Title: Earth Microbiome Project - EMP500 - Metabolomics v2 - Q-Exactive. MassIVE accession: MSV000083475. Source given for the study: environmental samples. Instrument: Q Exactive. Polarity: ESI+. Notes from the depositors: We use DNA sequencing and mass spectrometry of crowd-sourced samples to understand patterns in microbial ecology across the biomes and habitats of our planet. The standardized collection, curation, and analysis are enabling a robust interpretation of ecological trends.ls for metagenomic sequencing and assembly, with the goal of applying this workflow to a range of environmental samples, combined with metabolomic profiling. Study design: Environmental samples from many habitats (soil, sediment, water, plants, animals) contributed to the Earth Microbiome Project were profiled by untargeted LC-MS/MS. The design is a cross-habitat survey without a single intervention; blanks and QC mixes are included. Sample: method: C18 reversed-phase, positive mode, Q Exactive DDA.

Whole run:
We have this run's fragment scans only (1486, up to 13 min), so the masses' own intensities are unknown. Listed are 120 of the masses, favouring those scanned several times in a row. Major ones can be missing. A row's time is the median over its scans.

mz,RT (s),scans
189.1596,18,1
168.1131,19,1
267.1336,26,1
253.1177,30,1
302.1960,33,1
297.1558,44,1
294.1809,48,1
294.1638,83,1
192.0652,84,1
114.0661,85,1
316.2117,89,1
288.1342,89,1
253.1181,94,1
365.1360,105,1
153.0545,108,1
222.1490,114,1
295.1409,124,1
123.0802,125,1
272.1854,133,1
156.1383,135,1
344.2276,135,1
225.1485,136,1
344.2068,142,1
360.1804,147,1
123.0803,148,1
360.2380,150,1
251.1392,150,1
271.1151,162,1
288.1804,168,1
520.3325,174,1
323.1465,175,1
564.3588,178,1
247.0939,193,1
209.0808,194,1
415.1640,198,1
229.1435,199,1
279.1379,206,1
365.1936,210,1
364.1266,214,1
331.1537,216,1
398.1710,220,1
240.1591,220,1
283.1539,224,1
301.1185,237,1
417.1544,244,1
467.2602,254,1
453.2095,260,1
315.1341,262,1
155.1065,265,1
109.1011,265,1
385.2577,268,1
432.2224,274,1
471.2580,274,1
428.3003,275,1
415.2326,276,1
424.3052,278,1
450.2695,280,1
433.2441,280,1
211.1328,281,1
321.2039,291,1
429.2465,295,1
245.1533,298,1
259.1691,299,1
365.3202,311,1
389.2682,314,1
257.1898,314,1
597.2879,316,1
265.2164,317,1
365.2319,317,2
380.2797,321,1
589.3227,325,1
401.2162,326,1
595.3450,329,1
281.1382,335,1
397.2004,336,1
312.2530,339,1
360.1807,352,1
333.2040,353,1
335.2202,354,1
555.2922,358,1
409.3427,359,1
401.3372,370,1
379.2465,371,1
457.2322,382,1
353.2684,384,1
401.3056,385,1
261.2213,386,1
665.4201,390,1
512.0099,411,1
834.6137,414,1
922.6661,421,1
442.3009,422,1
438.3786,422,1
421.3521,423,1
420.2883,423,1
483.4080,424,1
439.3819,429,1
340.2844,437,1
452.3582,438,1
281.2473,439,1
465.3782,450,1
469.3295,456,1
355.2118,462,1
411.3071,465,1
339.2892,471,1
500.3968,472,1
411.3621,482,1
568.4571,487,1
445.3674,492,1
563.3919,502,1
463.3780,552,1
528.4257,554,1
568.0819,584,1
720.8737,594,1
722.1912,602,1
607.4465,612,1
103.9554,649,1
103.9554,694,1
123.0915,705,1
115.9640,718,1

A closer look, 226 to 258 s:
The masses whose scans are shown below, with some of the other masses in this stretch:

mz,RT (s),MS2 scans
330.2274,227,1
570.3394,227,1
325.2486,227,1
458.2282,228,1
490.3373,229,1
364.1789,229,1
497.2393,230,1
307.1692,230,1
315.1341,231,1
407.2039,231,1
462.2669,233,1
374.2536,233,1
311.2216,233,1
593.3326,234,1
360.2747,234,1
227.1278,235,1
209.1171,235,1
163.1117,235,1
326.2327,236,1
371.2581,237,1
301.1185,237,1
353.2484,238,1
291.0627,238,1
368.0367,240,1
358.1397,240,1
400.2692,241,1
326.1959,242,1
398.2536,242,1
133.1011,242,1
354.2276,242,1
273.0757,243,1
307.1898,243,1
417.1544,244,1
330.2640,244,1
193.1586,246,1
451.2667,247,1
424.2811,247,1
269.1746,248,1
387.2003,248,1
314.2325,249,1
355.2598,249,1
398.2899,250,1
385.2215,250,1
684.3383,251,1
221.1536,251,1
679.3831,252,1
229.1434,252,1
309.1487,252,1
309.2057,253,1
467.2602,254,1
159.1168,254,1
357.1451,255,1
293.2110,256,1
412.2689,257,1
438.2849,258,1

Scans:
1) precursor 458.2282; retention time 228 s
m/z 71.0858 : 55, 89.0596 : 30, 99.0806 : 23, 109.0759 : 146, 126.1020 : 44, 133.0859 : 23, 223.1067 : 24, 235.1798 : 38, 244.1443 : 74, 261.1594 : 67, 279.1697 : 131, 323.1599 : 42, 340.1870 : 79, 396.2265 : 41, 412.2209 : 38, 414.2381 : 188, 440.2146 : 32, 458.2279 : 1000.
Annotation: Ion C24H32N3O6+, likely [M+H]+ of C24H31N3O6; structure open. Confidence 0.82.
Annotated peaks:
- m/z 71.0858 C5H11+
- m/z 99.0806 C6H11O+
- m/z 109.0759 C6H9N2+
- m/z 126.1020 C6H12N3+
- m/z 223.1067 C11H15N2O3+
- m/z 235.1798 C14H23N2O+
- m/z 244.1443 C14H18N3O+
- m/z 261.1594 C15H21N2O2+ loss of C9H11NO4
- m/z 279.1697 C15H23N2O3+ loss of C9H9NO3
- m/z 323.1599 C16H23N2O5+ loss of C8H9NO
- m/z 340.1870 C16H26N3O5+ loss of C8H6O
- m/z 414.2381 C23H32N3O4+ loss of CO2
- m/z 458.2279 precursor

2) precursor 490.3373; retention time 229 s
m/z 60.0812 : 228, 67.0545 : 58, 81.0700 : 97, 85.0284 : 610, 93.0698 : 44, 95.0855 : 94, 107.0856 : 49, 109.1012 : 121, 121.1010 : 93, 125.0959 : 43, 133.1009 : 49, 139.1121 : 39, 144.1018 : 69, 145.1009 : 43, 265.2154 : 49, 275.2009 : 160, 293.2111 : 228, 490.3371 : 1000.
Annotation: Tentatively the lipid CAR 18:1;O4 (C25H47NO8, [M+H]+). Confidence 0.87.
Annotated peaks:
- m/z 60.0812 C3H10N+
- m/z 67.0545 C5H7+
- m/z 81.0700 C6H9+
- m/z 85.0284 C4H5O2+
- m/z 93.0698 C7H9+
- m/z 95.0855 C7H11+
- m/z 107.0856 C8H11+
- m/z 109.1012 C8H13+
- m/z 121.1010 C9H13+
- m/z 125.0959 C8H13O+
- m/z 133.1009 C10H13+
- m/z 139.1121 C9H15O+
- m/z 144.1018 C7H14NO2+
- m/z 145.1009 C11H13+
- m/z 265.2154 C17H29O2+
- m/z 490.3371 precursor

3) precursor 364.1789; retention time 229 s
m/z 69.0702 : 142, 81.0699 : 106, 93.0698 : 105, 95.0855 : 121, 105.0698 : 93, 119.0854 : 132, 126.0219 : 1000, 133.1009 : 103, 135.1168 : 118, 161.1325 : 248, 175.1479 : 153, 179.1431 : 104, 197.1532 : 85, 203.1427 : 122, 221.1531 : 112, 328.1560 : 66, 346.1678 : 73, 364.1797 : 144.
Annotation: Ion formula probably C16H30NO6S+. Confidence 0.54.
Annotated peaks:
- m/z 69.0702 C5H9+
- m/z 81.0699 C6H9+
- m/z 93.0698 C7H9+
- m/z 95.0855 C7H11+
- m/z 105.0698 C8H9+
- m/z 119.0854 C9H11+
- m/z 126.0219 C2H8NO3S+
- m/z 133.1009 C10H13+
- m/z 135.1168 C10H15+
- m/z 161.1325 C12H17+
- m/z 175.1479 C13H19+
- m/z 179.1431 C12H19O+ loss of C4H11NO5S
- m/z 197.1532 C12H21O2+ loss of C4H9NO4S
- m/z 203.1427 C14H19O+
- m/z 221.1531 C14H21O2+
- m/z 346.1678 C16H28NO5S+ loss of H2O
- m/z 364.1797 precursor

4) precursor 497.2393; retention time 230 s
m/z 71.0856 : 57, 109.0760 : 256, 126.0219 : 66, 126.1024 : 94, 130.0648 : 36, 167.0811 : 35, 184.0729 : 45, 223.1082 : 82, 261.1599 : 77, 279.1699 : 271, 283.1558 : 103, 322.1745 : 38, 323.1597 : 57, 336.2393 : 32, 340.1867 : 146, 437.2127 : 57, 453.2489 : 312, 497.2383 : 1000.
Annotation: Ion formula probably C26H33N4O6+. Confidence 0.56.
Annotated peaks:
- m/z 71.0856 C5H11+
- m/z 109.0760 C6H9N2+
- m/z 126.1024 C6H12N3+
- m/z 130.0648 C9H8N+
- m/z 167.0811 C8H11N2O2+
- m/z 223.1082 C11H15N2O3+
- m/z 261.1599 C15H21N2O2+
- m/z 279.1699 C15H23N2O3+
- m/z 283.1558 C16H19N4O+
- m/z 323.1597 C16H23N2O5+ loss of C10H10N2O
- m/z 340.1867 C16H26N3O5+ loss of C10H7NO
- m/z 453.2489 C25H33N4O4+ loss of CO2
- m/z 497.2383 precursor

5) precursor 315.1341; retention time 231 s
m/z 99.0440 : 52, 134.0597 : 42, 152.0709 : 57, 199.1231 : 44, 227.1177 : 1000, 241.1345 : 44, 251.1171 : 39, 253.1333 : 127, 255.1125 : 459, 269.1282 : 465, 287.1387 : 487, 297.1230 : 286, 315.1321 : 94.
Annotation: [M+H]+ of C17H18N2O4; a weak lead is C=CC1=C(C)C(=O)NC1=Cc1[nH]c(C=O)c(CCC(=O)O)c1C or something close to it. Confidence 0.51. Likely class: Tetrapyrroles and derivatives.
Candidates for C17H18N2O4 [M+H]+, with the chance of each:
- 41% C=CC1=C(C)C(=O)NC1=Cc1[nH]c(C=O)c(CCC(=O)O)c1C
- 23% C=CC1=C(C)C(=Cc2[nH]c(C=O)c(CCC(=O)O)c2C)NC1=O
- 36% something else
Annotated peaks:
- m/z 99.0440 C5H7O2+
- m/z 134.0597 C8H8NO+ loss of C9H11NO3
- m/z 152.0709 C8H10NO2+ loss of C9H9NO2
- m/z 199.1231 C13H15N2+ loss of C4H4O4
- m/z 227.1177 C14H15N2O+ loss of C3H4O3
- m/z 253.1333 C16H17N2O+ loss of CH2O3
- m/z 255.1125 C15H15N2O2+ loss of C2H4O2
- m/z 269.1282 C16H17N2O2+ loss of CH2O2
- m/z 287.1387 C16H19N2O3+ loss of CO
- m/z 297.1230 C17H17N2O3+ loss of H2O
- m/z 315.1321 precursor

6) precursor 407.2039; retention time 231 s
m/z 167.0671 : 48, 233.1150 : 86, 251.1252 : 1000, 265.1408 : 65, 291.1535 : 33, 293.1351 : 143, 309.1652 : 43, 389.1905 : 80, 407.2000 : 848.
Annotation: No formula scored well. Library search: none.

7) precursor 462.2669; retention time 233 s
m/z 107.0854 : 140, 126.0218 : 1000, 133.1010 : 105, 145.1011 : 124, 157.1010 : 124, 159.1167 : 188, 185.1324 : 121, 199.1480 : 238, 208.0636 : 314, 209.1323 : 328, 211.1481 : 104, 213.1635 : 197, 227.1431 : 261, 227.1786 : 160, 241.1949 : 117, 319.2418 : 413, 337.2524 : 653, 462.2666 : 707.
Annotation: Ion formula probably C26H40NO4S+. Confidence 0.64.
Annotated peaks:
- m/z 107.0854 C8H11+
- m/z 126.0218 C2H8NO3S+
- m/z 133.1010 C10H13+
- m/z 145.1011 C11H13+
- m/z 157.1010 C12H13+
- m/z 159.1167 C12H15+
- m/z 185.1324 C14H17+
- m/z 199.1480 C15H19+
- m/z 208.0636 C7H14NO4S+
- m/z 209.1323 C16H17+
- m/z 211.1481 C16H19+
- m/z 213.1635 C16H21+
- m/z 227.1431 C16H19O+
- m/z 227.1786 C17H23+
- m/z 241.1949 C18H25+
- m/z 319.2418 C24H31+
- m/z 337.2524 C24H33O+ loss of C2H7NO3S
- m/z 462.2666 precursor

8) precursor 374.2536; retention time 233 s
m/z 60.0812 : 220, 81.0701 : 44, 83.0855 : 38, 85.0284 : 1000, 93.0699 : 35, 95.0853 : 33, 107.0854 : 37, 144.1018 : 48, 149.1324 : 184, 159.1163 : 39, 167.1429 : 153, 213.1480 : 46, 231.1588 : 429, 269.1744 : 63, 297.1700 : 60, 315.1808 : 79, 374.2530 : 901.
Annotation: acylcarnitine; CAR 12:1;O2; C19H35NO6; [M+H]+. Only the carbons, unsaturation and extra oxygens of the chain are known.
Annotated peaks:
- m/z 60.0812 C3H10N+
- m/z 81.0701 C6H9+
- m/z 85.0284 C4H5O2+
- m/z 144.1018 C7H14NO2+
- m/z 149.1324 C11H17+
- m/z 167.1429 C11H19O+
- m/z 213.1480 C12H21O3+ loss of C7H15NO3
- m/z 231.1588 C12H23O4+ loss of C7H13NO2
- m/z 269.1744 C15H25O4+ loss of C4H11NO2
- m/z 297.1700 C16H25O5+
- m/z 315.1808 C16H27O6+ loss of C3H9N
- m/z 374.2530 precursor

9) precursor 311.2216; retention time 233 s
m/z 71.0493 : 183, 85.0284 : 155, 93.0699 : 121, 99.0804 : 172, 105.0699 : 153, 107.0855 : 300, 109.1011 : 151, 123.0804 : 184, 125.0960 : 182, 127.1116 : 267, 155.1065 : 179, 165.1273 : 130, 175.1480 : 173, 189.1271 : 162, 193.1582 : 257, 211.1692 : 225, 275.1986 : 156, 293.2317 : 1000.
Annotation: Ion formula probably C18H31O4+. May be an in-source fragment. Confidence 0.83.
Annotated peaks:
- m/z 71.0493 C4H7O+
- m/z 85.0284 C4H5O2+
- m/z 93.0699 C7H9+
- m/z 99.0804 C6H11O+
- m/z 105.0699 C8H9+
- m/z 107.0855 C8H11+
- m/z 109.1011 C8H13+
- m/z 123.0804 C8H11O+ loss of C10H20O3
- m/z 125.0960 C8H13O+ loss of C10H18O3
- m/z 127.1116 C8H15O+ loss of C10H16O3
- m/z 155.1065 C9H15O2+ loss of C9H16O2
- m/z 165.1273 C11H17O+ loss of C7H14O3
- m/z 175.1480 C13H19+ loss of C5H12O4
- m/z 193.1582 C13H21O+ loss of C5H10O3
- m/z 211.1692 C13H23O2+ loss of C5H8O2

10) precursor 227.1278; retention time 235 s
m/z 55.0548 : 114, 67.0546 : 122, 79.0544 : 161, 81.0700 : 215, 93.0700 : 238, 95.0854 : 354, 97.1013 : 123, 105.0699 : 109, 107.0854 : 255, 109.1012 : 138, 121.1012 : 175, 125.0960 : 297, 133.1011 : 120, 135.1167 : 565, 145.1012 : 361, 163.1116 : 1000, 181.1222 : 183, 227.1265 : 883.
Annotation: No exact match. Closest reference: Dodecanedioic acid, O=C(O)CCCCCCCCCCC(=O)O ([M+H]+ 231.1591), shifted by -4.0313 (-H4). So [M+H]+ of C12H18O4. The formula is firmer than the structure.
Annotated peaks:
- m/z 55.0548 C4H7+ loss of C8H12O4
- m/z 67.0546 C5H7+ loss of C7H12O4
- m/z 79.0544 C6H7+ loss of C6H12O4
- m/z 81.0700 C6H9+ loss of C6H10O4
- m/z 93.0700 C7H9+ loss of C5H10O4
- m/z 95.0854 C7H11+ loss of C5H8O4
- m/z 97.1013 C7H13+ loss of C5H6O4
- m/z 105.0699 C8H9+ loss of C4H10O4
- m/z 107.0854 C8H11+ loss of C4H8O4
- m/z 109.1012 C8H13+ loss of C4H6O4
- m/z 121.1012 C9H13+ loss of C3H6O4
- m/z 125.0960 C8H13O+ loss of C4H6O3
- m/z 133.1011 C10H13+ loss of C2H6O4
- m/z 135.1167 C10H15+ loss of C2H4O4
- m/z 145.1012 C11H13+
- m/z 163.1116 C11H15O+ loss of CH2O2 + H2O
- m/z 181.1222 C11H17O2+ loss of CH2O2
- m/z 227.1265 precursor

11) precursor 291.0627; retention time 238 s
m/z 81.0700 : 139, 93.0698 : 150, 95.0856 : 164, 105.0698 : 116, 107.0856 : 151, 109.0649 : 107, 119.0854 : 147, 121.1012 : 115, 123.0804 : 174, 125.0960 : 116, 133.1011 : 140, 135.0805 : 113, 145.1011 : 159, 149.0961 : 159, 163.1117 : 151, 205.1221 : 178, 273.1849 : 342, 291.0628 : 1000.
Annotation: Ion C13H16KO5+, likely [M+K]+ of C13H16O5; structure open. This ion alone may not settle the call. Confidence 0.71.
Annotated peaks:
- m/z 81.0700 C6H9+
- m/z 93.0698 C7H9+ loss of C6H7KO5
- m/z 95.0856 C7H11+ loss of C6H5KO5
- m/z 105.0698 C8H9+ loss of C5H7KO5
- m/z 107.0856 C8H11+ loss of C5H5KO5
- m/z 109.0649 C7H9O+ loss of C6H7KO4
- m/z 119.0854 C9H11+ loss of C4H5KO5
- m/z 121.1012 C9H13+ loss of C4H3KO5
- m/z 123.0804 C8H11O+ loss of C5H5KO4
- m/z 125.0960 C8H13O+ loss of C5H3KO4
- m/z 133.1011 C10H13+ loss of C3H3KO5
- m/z 135.0805 C9H11O+ loss of C4H5KO4
- m/z 145.1011 C11H13+ loss of C2H3KO5
- m/z 149.0961 C10H13O+ loss of C3H3KO4
- m/z 163.1117 C11H15O+ loss of C2HKO4
- m/z 291.0628 precursor

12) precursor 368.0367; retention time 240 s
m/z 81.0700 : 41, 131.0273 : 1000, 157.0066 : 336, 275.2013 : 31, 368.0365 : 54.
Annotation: Tentatively 5'-hydroxymethyl-5'-desmethylmeloxicam, CN1C(C(=O)Nc2ncc(CO)s2)=C(O)c2ccccc2S1(=O)=O (C14H13N3O5S2, [M+H]+). Confidence 0.68.
Candidates for C14H13N3O5S2 [M+H]+, with the chance of each:
- 68% 5'-hydroxymethyl-5'-desmethylmeloxicam, CN1C(C(=O)Nc2ncc(CO)s2)=C(O)c2ccccc2S1(=O)=O
- 4% Cc1cnc(N(O)C(=O)C2=C(O)c3ccccc3S(=O)(=O)N2C)s1
- 28% something else
Annotated peaks:
- m/z 81.0700 C6H9+
- m/z 131.0273 C4H7N2OS+
- m/z 157.0066 C5H5N2O2S+
- m/z 368.0365 precursor

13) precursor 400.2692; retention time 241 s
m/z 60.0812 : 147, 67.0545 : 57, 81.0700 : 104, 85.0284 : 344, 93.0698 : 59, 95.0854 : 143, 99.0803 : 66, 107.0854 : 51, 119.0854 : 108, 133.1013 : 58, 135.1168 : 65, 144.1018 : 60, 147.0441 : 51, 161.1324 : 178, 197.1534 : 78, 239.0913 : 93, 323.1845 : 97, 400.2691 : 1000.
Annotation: Fragments are those of a acylcarnitine. Mass fits CAR 14:2;O2, C21H37NO6, as [M+H]+.
Annotated peaks:
- m/z 60.0812 C3H10N+
- m/z 67.0545 C5H7+
- m/z 81.0700 C6H9+
- m/z 85.0284 C4H5O2+
- m/z 93.0698 C7H9+
- m/z 95.0854 C7H11+
- m/z 99.0803 C6H11O+
- m/z 107.0854 C8H11+
- m/z 119.0854 C9H11+
- m/z 133.1013 C10H13+
- m/z 135.1168 C10H15+
- m/z 144.1018 C7H14NO2+
- m/z 147.0441 C9H7O2+
- m/z 161.1324 C12H17+
- m/z 197.1534 C12H21O2+
- m/z 323.1845 C18H27O5+
- m/z 400.2691 precursor

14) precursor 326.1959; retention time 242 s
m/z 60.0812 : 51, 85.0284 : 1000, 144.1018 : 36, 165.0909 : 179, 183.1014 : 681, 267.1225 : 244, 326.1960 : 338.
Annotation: Level 3: CAR 10:3;O | C17H27NO5 | [M+H]+.
Annotated peaks:
- m/z 60.0812 C3H10N+
- m/z 85.0284 C4H5O2+
- m/z 165.0909 C10H13O2+ loss of C7H15NO3
- m/z 183.1014 C10H15O3+ loss of C7H13NO2
- m/z 267.1225 C14H19O5+ loss of C3H9N
- m/z 326.1960 precursor

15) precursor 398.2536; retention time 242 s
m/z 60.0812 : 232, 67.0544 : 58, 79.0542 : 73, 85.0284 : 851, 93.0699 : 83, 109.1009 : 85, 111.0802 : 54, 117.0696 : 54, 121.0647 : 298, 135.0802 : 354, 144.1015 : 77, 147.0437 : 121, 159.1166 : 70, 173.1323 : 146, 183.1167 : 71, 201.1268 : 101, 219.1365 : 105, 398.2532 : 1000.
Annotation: Level 3: CAR 14:3;O2 | C21H35NO6 | [M+H]+.
Annotated peaks:
- m/z 60.0812 C3H10N+
- m/z 67.0544 C5H7+
- m/z 79.0542 C6H7+
- m/z 85.0284 C4H5O2+
- m/z 93.0699 C7H9+
- m/z 109.1009 C8H13+
- m/z 111.0802 C7H11O+
- m/z 117.0696 C9H9+
- m/z 121.0647 C8H9O+
- m/z 135.0802 C9H11O+
- m/z 144.1015 C7H14NO2+
- m/z 147.0437 C9H7O2+
- m/z 159.1166 C12H15+
- m/z 173.1323 C13H17+
- m/z 183.1167 C14H15+
- m/z 201.1268 C14H17O+
- m/z 398.2532 precursor

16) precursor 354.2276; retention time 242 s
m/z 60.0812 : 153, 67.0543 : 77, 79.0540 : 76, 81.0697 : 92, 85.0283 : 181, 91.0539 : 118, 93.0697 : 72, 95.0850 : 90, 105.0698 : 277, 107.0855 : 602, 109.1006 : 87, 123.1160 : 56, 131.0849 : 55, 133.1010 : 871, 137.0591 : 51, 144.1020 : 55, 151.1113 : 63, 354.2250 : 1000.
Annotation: Formula candidates: C19H32NO5+ 0.83. Under C19H32NO5+: fragment formulas: 151.1113 C10H15O+, 137.0591 C8H9O2+, 133.1010 C10H13+, 131.0849 C10H11+, 123.1160 C9H15+, 109.1006 C8H13+, 107.0855 C8H11+, 105.0698 C8H9+, 95.0850 C7H11+, 93.0697 C7H9+, 91.0539 C7H7+, 85.0283 C4H5O2+, 81.0697 C6H9+, 79.0540 C6H7+, 67.0543 C5H7+. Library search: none.

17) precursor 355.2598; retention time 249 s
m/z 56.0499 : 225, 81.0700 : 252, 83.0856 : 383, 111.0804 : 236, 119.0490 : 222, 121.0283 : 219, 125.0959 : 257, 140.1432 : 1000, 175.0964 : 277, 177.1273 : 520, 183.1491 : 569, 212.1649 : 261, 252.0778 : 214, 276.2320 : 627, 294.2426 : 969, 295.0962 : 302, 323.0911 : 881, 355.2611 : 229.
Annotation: Ion C19H35N2O4+, likely [M+H]+ of C19H34N2O4; structure open. A better scan would help confirm this. Confidence 0.70.
Annotated peaks:
- m/z 56.0499 C3H6N+
- m/z 81.0700 C6H9+
- m/z 83.0856 C6H11+
- m/z 111.0804 C7H11O+
- m/z 119.0490 C8H7O+
- m/z 121.0283 C7H5O2+
- m/z 125.0959 C8H13O+
- m/z 140.1432 C9H18N+
- m/z 175.0964 C8H15O4+ loss of C11H20N2
- m/z 177.1273 C12H17O+ loss of C7H18N2O3
- m/z 183.1491 C10H19N2O+ loss of C9H16O3
- m/z 212.1649 C12H22NO2+ loss of C7H13NO2
- m/z 276.2320 C18H30NO+ loss of CH5NO3
- m/z 294.2426 C18H32NO2+ loss of CH3NO2
- m/z 355.2611 precursor

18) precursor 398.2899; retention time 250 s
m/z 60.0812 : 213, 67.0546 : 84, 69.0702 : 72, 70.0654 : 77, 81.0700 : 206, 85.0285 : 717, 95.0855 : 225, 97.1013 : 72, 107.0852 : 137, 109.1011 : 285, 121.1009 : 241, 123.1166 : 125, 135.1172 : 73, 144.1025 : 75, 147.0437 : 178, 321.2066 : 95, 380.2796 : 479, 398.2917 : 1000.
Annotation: Lipid: CAR 15:2;O (C22H39NO5, [M+H]+).
Annotated peaks:
- m/z 60.0812 C3H10N+
- m/z 67.0546 C5H7+
- m/z 69.0702 C5H9+
- m/z 70.0654 C4H8N+
- m/z 81.0700 C6H9+
- m/z 85.0285 C4H5O2+
- m/z 95.0855 C7H11+
- m/z 97.1013 C7H13+
- m/z 107.0852 C8H11+
- m/z 109.1011 C8H13+
- m/z 121.1009 C9H13+
- m/z 123.1166 C9H15+
- m/z 135.1172 C10H15+
- m/z 144.1025 C7H14NO2+
- m/z 147.0437 C9H7O2+
- m/z 321.2066 C19H29O4+
- m/z 380.2796 C22H38NO4+ loss of H2O
- m/z 398.2917 precursor

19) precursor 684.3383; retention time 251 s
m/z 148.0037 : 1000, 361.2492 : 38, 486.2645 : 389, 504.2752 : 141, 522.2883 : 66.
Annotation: Ion C32H55NNaO11S+, likely [M+Na]+ of C32H55NO11S; structure open. Confidence 0.96. Likely class: Steroids and steroid derivatives.
Candidates for C32H55NO11S [M+Na]+, with the chance of each:
- 13% CC(CCC(=O)NCCS(=O)(=O)O)C1CCC2C3CCC4CC(OC5OC(CO)C(O)C(O)C5O)CCC4(C)C3CC(O)C12C (in silico)
- 4% CC(CCC(=O)NCCS(=O)(=O)O)C1CCC2C3C(O)CC4CC(OC5OC(CO)C(O)C(O)C5O)CCC4(C)C3CCC12C (in silico)
- 83% something else
Annotated peaks:
- m/z 486.2645 C26H41NNaO4S+ loss of C6H14O7
- m/z 504.2752 C26H43NNaO5S+ loss of C6H12O6

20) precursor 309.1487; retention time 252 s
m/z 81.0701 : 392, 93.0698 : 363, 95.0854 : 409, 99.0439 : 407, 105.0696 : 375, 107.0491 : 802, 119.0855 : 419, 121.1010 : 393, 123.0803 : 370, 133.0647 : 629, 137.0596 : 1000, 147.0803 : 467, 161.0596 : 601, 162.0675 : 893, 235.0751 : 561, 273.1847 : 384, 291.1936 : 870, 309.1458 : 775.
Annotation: Ion formula probably C20H21O3+. Confidence 0.81.
Annotated peaks:
- m/z 81.0701 C6H9+
- m/z 93.0698 C7H9+
- m/z 95.0854 C7H11+
- m/z 99.0439 C5H7O2+
- m/z 105.0696 C8H9+
- m/z 107.0491 C7H7O+
- m/z 119.0855 C9H11+ loss of C11H10O3
- m/z 121.1010 C9H13+ loss of C11H8O3
- m/z 123.0803 C8H11O+ loss of C12H10O2
- m/z 133.0647 C9H9O+ loss of C11H12O2
- m/z 137.0596 C8H9O2+ loss of C12H12O
- m/z 147.0803 C10H11O+ loss of C10H10O2
- m/z 161.0596 C10H9O2+ loss of C10H12O
- m/z 162.0675 C10H10O2+•
- m/z 235.0751 C16H11O2+ loss of C4H10O
- m/z 309.1458 precursor

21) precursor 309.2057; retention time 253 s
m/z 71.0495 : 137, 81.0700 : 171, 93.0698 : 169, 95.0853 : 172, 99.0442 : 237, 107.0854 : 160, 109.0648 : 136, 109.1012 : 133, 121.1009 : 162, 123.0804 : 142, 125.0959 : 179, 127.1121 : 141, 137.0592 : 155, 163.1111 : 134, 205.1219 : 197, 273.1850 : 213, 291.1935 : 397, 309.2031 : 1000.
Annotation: Precursor loses 2 H2O to 273.1850. Fragments with one fitting formula: 127.1121 C8H15O+, 125.0959 C8H13O+, 123.0804 C8H11O+, 121.1009 C9H13+, 109.1012 C8H13+, 109.0648 C7H9O+, 107.0854 C8H11+, 99.0442 C5H7O2+, 95.0853 C7H11+, 93.0698 C7H9+, 81.0700 C6H9+, 71.0495 C4H7O+. No formula scored well. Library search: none.

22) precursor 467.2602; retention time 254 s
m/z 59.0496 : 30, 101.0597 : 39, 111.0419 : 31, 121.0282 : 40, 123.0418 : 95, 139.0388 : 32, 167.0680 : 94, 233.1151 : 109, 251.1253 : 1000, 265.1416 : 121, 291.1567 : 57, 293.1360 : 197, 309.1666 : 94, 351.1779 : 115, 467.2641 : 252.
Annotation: Ion formula probably C23H40NaO8+. Confidence 0.70.
Annotated peaks:
- m/z 123.0418 C5H8NaO2+
- m/z 167.0680 C7H12NaO3+
- m/z 233.1151 C12H18NaO3+
- m/z 251.1253 C12H20NaO4+
- m/z 265.1416 C13H22NaO4+
- m/z 291.1567 C15H24NaO4+ loss of C8H16O4
- m/z 293.1360 C14H22NaO5+ loss of C9H18O3
- m/z 309.1666 C15H26NaO5+ loss of C8H14O3
- m/z 351.1779 C17H28NaO6+ loss of C6H12O2
- m/z 467.2641 precursor

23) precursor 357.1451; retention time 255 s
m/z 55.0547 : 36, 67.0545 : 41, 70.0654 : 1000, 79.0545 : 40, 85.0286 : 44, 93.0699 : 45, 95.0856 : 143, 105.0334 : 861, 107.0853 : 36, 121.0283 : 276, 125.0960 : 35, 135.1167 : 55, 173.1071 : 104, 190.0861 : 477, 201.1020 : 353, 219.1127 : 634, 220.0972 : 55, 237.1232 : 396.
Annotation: Fragments with one fitting formula: 173.1071 C11H13N2+, 135.1167 C10H15+, 95.0856 C7H11+, 70.0654 C4H8N+. Possible markers: 70.0654 (proline immonium). Formula candidates: C19H21N2O5+ 0.19. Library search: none.

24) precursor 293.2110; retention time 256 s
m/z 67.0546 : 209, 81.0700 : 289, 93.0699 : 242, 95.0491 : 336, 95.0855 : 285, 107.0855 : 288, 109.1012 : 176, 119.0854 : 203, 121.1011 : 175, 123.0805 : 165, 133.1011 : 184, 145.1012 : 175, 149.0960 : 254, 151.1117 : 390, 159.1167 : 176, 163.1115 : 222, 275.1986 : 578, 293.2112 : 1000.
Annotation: Ion formula C18H29O3+; adduct and structure open. Confidence 1.00.
Annotated peaks:
- m/z 67.0546 C5H7+
- m/z 81.0700 C6H9+
- m/z 93.0699 C7H9+
- m/z 95.0491 C6H7O+ loss of C12H22O2
- m/z 95.0855 C7H11+ loss of C11H18O3
- m/z 107.0855 C8H11+ loss of C10H18O3
- m/z 109.1012 C8H13+ loss of C10H16O3
- m/z 119.0854 C9H11+ loss of C9H18O3
- m/z 121.1011 C9H13+ loss of C9H16O3
- m/z 123.0805 C8H11O+ loss of C10H18O2
- m/z 133.1011 C10H13+ loss of C8H16O3
- m/z 145.1012 C11H13+ loss of C7H16O3
- m/z 149.0960 C10H13O+ loss of C8H16O2
- m/z 151.1117 C10H15O+ loss of C8H14O2
- m/z 159.1167 C12H15+ loss of C6H14O3
- m/z 163.1115 C11H15O+ loss of C7H14O2
- m/z 293.2112 precursor

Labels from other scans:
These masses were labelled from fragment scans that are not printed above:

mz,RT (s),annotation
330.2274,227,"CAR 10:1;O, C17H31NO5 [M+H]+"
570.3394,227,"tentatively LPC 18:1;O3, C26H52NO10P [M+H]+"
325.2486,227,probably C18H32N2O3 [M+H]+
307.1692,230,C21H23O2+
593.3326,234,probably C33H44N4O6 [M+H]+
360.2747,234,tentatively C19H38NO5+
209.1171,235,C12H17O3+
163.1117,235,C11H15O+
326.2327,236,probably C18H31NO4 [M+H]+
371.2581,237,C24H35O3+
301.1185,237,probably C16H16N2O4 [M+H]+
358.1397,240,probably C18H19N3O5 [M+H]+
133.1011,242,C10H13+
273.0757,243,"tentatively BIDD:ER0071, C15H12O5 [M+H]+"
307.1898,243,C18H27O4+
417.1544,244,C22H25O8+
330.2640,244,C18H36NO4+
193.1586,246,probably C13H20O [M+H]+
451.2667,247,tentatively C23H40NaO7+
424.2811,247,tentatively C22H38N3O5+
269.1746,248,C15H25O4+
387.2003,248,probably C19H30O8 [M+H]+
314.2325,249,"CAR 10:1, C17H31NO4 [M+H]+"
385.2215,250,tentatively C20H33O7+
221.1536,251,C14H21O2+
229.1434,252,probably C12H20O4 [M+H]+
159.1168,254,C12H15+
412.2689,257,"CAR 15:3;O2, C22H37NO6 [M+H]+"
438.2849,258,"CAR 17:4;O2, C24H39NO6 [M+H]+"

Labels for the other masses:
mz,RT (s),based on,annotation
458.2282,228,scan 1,probably C24H31N3O6 [M+H]+
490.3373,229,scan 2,"tentatively CAR 18:1;O4, C25H47NO8 [M+H]+"
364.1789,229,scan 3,tentatively C16H30NO6S+
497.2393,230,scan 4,tentatively C26H33N4O6+
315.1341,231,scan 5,"tentatively C=CC1=C(C)C(=O)NC1=Cc1[nH]c(C=O)c(CCC(=O)O)c1C or an isomer, C17H18N2O4 [M+H]+"
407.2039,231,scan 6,not assigned
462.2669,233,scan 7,tentatively C26H40NO4S+
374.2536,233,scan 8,"CAR 12:1;O2, C19H35NO6 [M+H]+"
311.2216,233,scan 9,tentatively C18H31O4+
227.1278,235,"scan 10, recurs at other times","probably C12H18O4 [M+H]+ (perhaps background, or a peak's tail)"
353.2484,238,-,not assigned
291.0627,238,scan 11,probably C13H16O5 [M+K]+
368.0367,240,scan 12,"tentatively 5'-hydroxymethyl-5'-desmethylmeloxicam, C14H13N3O5S2 [M+H]+"
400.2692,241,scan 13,"CAR 14:2;O2, C21H37NO6 [M+H]+"
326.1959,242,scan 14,"CAR 10:3;O, C17H27NO5 [M+H]+"
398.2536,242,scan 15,"CAR 14:3;O2, C21H35NO6 [M+H]+"
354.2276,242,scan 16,not assigned
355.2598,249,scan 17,probably C19H34N2O4 [M+H]+
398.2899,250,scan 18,"CAR 15:2;O, C22H39NO5 [M+H]+"
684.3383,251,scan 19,probably C32H55NO11S [M+Na]+
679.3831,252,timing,probably [M+NH4]+ of the molecule that gives 684.3383 (C32H55NO11S)
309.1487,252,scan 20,tentatively C20H21O3+
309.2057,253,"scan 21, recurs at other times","not assigned (perhaps background, or a peak's tail)"
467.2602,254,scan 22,tentatively C23H40NaO8+
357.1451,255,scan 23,not assigned
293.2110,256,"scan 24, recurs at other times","C18H29O3+ (perhaps background, or a peak's tail)"

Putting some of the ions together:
- At 251 s, 2 masses probably come from one molecule, C32H55NO11S: 684.3383 [M+Na]+ and 679.3831 [M+NH4]+.